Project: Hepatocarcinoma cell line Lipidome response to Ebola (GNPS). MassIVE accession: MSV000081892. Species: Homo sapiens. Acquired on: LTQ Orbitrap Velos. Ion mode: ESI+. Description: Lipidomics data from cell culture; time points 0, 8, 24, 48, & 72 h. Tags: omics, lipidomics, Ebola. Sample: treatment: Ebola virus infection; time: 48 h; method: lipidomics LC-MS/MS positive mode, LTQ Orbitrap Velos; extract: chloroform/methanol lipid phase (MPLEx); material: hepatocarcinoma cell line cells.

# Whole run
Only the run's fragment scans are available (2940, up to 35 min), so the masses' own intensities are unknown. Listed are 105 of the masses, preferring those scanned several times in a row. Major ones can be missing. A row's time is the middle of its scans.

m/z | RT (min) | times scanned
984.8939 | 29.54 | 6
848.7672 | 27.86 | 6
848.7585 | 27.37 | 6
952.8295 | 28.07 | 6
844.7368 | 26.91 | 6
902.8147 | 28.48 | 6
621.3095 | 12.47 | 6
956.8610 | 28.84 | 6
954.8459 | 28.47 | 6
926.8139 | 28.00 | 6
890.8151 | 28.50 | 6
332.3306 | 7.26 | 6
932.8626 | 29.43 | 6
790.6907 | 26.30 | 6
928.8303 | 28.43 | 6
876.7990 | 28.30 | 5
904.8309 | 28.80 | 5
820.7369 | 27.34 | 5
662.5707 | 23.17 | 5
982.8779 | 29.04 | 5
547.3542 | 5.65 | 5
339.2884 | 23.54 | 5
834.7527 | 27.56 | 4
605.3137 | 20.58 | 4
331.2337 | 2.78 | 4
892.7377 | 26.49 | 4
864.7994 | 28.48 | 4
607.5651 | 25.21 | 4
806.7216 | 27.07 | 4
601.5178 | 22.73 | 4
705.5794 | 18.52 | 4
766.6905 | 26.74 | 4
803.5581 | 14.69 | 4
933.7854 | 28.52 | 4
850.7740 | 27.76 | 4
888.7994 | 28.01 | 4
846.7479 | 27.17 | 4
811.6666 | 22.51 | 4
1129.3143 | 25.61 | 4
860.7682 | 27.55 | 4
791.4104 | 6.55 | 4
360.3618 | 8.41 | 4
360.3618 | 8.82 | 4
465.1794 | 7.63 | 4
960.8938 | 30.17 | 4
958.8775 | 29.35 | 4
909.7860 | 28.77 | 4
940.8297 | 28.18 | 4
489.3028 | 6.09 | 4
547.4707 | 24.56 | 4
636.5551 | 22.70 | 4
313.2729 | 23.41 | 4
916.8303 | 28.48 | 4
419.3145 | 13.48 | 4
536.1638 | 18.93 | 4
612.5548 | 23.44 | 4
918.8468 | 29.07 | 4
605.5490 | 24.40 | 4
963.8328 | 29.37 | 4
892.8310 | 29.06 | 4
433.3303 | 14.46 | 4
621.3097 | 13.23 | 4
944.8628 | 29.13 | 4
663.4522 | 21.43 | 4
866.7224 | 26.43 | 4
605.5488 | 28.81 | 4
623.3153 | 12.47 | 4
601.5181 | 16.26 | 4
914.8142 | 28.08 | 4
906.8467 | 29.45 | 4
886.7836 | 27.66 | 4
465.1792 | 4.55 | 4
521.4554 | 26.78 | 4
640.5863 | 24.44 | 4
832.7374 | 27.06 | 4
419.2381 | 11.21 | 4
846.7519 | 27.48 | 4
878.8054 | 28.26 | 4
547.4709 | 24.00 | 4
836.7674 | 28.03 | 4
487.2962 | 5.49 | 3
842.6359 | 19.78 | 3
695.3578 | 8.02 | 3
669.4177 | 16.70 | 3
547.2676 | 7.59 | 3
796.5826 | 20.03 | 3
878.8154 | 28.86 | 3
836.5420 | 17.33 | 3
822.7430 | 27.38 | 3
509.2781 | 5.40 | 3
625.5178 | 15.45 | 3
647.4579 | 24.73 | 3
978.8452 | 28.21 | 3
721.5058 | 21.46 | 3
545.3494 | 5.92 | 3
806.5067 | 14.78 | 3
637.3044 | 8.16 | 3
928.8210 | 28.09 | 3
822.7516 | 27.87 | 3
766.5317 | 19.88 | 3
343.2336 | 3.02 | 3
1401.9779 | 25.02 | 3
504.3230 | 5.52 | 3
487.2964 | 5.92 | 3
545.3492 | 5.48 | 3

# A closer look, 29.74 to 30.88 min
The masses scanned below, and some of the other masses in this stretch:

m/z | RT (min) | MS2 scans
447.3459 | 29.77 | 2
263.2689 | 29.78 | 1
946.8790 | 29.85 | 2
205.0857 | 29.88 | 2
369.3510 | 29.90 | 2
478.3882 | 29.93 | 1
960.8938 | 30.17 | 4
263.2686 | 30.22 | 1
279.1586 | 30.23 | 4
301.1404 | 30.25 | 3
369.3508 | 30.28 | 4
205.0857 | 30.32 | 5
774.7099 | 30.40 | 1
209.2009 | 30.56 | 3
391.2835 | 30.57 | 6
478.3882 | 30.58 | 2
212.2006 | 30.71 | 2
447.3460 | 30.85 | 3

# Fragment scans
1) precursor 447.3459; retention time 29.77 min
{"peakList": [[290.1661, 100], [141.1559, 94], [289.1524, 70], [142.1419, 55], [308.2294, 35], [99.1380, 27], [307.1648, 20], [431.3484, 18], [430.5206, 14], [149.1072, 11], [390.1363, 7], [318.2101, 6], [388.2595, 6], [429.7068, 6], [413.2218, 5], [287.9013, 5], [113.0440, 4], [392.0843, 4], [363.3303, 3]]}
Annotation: Ion formula probably C28H47O4+. This scan alone may not settle the call. Some main peaks are unassigned, so the spectrum may be mixed.

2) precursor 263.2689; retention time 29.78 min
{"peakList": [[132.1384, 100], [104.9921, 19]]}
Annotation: Ion formula probably C14H35N2O2+. (p = 0.74).
Assigned peaks: m/z 132.1384 C7H18NO+ (C7H17NO lost)

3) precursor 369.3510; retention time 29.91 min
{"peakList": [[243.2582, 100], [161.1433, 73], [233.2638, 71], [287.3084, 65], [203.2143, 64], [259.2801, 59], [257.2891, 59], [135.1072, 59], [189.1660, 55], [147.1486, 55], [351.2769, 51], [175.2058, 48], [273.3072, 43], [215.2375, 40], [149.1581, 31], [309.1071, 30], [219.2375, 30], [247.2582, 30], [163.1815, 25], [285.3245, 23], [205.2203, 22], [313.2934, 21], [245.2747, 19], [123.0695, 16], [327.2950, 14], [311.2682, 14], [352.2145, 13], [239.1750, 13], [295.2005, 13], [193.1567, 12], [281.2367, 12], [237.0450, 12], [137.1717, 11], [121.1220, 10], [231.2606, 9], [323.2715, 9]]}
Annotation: Composition C27H45+; not identified further. This scan alone may not settle the call. Some main peaks are unassigned, so the spectrum may be mixed.

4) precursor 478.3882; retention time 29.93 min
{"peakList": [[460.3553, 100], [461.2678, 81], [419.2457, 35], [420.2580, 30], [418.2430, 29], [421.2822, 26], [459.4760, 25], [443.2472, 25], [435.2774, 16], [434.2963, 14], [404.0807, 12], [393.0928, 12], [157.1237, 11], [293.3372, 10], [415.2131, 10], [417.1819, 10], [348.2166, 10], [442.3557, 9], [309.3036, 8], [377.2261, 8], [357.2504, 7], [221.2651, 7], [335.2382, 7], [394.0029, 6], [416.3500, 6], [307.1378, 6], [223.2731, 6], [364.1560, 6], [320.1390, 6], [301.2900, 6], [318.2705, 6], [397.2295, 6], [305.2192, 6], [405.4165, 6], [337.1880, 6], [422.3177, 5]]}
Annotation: Ion formula probably C29H52NO4+. Some main peaks are unassigned, so the spectrum may be mixed.

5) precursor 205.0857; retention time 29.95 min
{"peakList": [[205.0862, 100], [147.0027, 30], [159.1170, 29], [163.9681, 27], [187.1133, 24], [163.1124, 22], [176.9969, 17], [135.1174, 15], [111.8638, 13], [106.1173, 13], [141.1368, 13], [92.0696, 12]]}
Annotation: Ion formula probably C12H13O3+. This scan alone may not settle the call.

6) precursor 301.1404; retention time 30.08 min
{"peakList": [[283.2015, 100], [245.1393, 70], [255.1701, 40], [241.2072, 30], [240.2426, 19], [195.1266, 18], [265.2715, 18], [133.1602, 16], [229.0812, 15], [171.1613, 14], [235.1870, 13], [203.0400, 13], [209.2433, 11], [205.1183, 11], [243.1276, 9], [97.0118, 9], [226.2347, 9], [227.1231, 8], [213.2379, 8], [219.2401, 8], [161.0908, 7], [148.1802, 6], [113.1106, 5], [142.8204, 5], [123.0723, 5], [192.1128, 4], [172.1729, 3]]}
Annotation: Composition C16H22NaO4+; not identified further. Another ion of the same compound would help confirm this. Some main peaks are unassigned, so the spectrum may be mixed.

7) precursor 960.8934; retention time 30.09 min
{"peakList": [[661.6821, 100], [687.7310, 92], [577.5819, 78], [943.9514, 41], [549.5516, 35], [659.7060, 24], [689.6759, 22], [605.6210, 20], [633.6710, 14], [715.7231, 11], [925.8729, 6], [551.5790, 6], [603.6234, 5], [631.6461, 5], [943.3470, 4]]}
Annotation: Composition C61H118NO6+; not identified further. This scan alone may not settle the call.

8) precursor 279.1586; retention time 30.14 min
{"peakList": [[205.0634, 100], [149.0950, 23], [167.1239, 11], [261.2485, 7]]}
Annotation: Composition C16H23O4+; not identified further. This scan alone may not settle the call. Some main peaks are unassigned, so the spectrum may be mixed.

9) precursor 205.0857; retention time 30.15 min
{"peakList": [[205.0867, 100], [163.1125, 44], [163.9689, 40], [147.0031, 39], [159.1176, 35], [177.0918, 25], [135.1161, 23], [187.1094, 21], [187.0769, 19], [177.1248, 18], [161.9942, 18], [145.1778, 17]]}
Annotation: Ion formula probably C12H13O3+. This scan alone may not settle the call.

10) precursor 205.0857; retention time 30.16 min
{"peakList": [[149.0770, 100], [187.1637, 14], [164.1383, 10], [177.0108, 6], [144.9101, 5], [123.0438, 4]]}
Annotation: Ion formula probably C12H13O3+. This scan alone may not settle the call. Some main peaks are unassigned, so the spectrum may be mixed.

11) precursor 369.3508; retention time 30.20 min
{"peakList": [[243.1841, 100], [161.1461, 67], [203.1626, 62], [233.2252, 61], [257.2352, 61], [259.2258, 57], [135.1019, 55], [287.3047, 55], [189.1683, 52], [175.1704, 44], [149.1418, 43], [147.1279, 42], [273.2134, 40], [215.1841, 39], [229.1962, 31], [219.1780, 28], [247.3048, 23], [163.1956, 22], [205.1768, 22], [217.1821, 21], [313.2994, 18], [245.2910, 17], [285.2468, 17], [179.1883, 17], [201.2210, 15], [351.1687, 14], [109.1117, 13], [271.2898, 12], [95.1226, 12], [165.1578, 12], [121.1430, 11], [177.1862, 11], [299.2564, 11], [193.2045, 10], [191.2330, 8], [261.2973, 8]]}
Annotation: Composition C27H45+; not identified further. This scan alone may not settle the call. Some main peaks are unassigned, so the spectrum may be mixed.

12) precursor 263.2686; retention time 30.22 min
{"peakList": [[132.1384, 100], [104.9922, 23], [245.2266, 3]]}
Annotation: Ion formula probably C14H35N2O2+. (p = 0.74).
Assigned peaks: m/z 132.1384 C7H18NO+ (C7H17NO lost)

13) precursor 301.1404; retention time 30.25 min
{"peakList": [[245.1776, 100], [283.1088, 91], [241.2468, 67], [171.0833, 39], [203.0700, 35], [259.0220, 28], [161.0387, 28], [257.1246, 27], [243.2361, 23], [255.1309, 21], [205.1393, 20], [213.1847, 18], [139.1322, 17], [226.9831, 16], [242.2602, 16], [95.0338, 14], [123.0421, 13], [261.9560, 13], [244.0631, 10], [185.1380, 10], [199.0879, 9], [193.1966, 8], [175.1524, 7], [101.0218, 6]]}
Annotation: Composition C16H22NaO4+; not identified further. Another ion of the same compound would help confirm this. Some main peaks are unassigned, so the spectrum may be mixed.

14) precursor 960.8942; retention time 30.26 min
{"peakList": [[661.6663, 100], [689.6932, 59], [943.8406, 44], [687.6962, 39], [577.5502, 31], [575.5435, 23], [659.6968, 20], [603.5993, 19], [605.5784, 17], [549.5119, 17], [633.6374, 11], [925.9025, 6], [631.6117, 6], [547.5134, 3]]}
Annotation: Ion formula probably C61H118NO6+.

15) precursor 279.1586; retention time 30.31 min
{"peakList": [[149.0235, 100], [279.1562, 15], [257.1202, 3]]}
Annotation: C16H23O4+; most likely C16H22O4 as [M+H]+. No structure assigned. (p = 0.85). Class: Benzene and substituted derivatives.
Assigned peaks: m/z 279.1562 precursor | m/z 149.0235 C8H5O3+ (C8H18O lost)
Candidates for C16H22O4 [M+H]+, with the chance of each: Dibutyl phthalate, CCCCOC(=O)c1ccccc1C(=O)OCCCC, p=0.32 | Diisobutyl phthalate, CC(C)COC(=O)c1ccccc1C(=O)OCC(C)C, p=0.09 | Octyl hydrogen phthalate, CCCCCCCCOC(=O)c1ccccc1C(=O)O, p=0.05 | not listed, p=0.54

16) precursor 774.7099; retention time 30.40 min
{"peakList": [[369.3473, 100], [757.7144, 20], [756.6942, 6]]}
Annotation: Ion formula probably C53H92NO2+. Some main peaks are unassigned, so the spectrum may be mixed.

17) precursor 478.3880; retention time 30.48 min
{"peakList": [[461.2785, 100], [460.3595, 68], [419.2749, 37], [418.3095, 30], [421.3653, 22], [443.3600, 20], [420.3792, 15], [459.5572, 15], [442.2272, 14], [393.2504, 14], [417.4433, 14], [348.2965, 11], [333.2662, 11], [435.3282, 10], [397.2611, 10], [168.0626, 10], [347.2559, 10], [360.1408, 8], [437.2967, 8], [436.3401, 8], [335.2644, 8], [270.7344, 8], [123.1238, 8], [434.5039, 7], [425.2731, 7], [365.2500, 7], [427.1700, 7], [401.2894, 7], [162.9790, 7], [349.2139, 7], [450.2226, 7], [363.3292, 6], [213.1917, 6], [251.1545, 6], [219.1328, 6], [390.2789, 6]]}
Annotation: Ion formula probably C29H52NO4+. Some main peaks are unassigned, so the spectrum may be mixed.

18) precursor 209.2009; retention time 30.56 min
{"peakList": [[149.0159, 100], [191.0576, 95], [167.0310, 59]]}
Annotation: Likely siloxane background ion. This scan alone may not settle the call. (p = 0.84)

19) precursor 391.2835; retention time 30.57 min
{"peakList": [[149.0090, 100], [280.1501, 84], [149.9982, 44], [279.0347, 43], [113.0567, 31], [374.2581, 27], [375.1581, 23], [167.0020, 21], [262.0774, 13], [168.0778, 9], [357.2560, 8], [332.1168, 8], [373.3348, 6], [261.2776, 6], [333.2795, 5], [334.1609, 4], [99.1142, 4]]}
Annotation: Ion formula probably C24H39O4+. This scan alone may not settle the call. Some main peaks are unassigned, so the spectrum may be mixed.

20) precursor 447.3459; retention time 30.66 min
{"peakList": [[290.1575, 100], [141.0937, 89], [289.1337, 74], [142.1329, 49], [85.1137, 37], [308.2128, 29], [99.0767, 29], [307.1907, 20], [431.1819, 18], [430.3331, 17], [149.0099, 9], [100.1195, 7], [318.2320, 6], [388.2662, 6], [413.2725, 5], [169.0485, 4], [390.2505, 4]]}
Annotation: Ion formula probably C28H47O4+. Some main peaks are unassigned, so the spectrum may be mixed.

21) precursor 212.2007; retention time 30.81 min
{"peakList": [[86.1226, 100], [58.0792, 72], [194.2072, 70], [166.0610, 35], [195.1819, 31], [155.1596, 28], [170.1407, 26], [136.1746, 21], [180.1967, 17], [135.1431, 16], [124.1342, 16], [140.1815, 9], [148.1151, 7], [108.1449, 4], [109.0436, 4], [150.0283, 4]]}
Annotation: Ion formula probably C13H26NO+. This scan alone may not settle the call. Some main peaks are unassigned, so the spectrum may be mixed.

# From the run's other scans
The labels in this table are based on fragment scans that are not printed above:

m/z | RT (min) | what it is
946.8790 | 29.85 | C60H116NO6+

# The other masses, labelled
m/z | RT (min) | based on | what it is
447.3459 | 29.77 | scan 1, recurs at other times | tentatively C28H47O4+ (the spectrum may be mixed) (perhaps background, or a peak's tail)
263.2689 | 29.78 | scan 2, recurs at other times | tentatively C14H35N2O2+ (perhaps background, or a peak's tail)
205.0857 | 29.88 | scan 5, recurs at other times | tentatively C12H13O3+ (perhaps background, or a peak's tail)
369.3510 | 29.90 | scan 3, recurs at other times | probably C27H45+ (the spectrum may be mixed) (perhaps background, or a peak's tail)
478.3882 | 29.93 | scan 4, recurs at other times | tentatively C29H52NO4+ (the spectrum may be mixed) (perhaps background, or a peak's tail)
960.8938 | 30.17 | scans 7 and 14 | probably C61H118NO6+
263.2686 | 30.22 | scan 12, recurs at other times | tentatively C14H35N2O2+ (perhaps background, or a peak's tail)
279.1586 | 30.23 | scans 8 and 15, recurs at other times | probably C16H22O4 [M+H]+ (perhaps background, or a peak's tail)
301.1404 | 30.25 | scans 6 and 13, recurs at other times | probably C16H22NaO4+ (the spectrum may be mixed) (perhaps background, or a peak's tail)
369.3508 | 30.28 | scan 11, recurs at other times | probably C27H45+ (the spectrum may be mixed) (perhaps background, or a peak's tail)
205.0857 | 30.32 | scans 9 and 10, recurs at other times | tentatively C12H13O3+ (perhaps background, or a peak's tail)
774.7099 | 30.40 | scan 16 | tentatively C53H92NO2+ (the spectrum may be mixed)
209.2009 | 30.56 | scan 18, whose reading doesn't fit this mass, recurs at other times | unknown (perhaps background, or a peak's tail)
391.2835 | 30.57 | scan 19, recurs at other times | tentatively C24H39O4+ (the spectrum may be mixed) (perhaps background, or a peak's tail)
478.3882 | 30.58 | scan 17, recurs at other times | tentatively C29H52NO4+ (the spectrum may be mixed) (perhaps background, or a peak's tail)
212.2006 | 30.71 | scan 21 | tentatively C13H26NO+ (the spectrum may be mixed)
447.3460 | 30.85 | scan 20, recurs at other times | tentatively C28H47O4+ (the spectrum may be mixed) (perhaps background, or a peak's tail)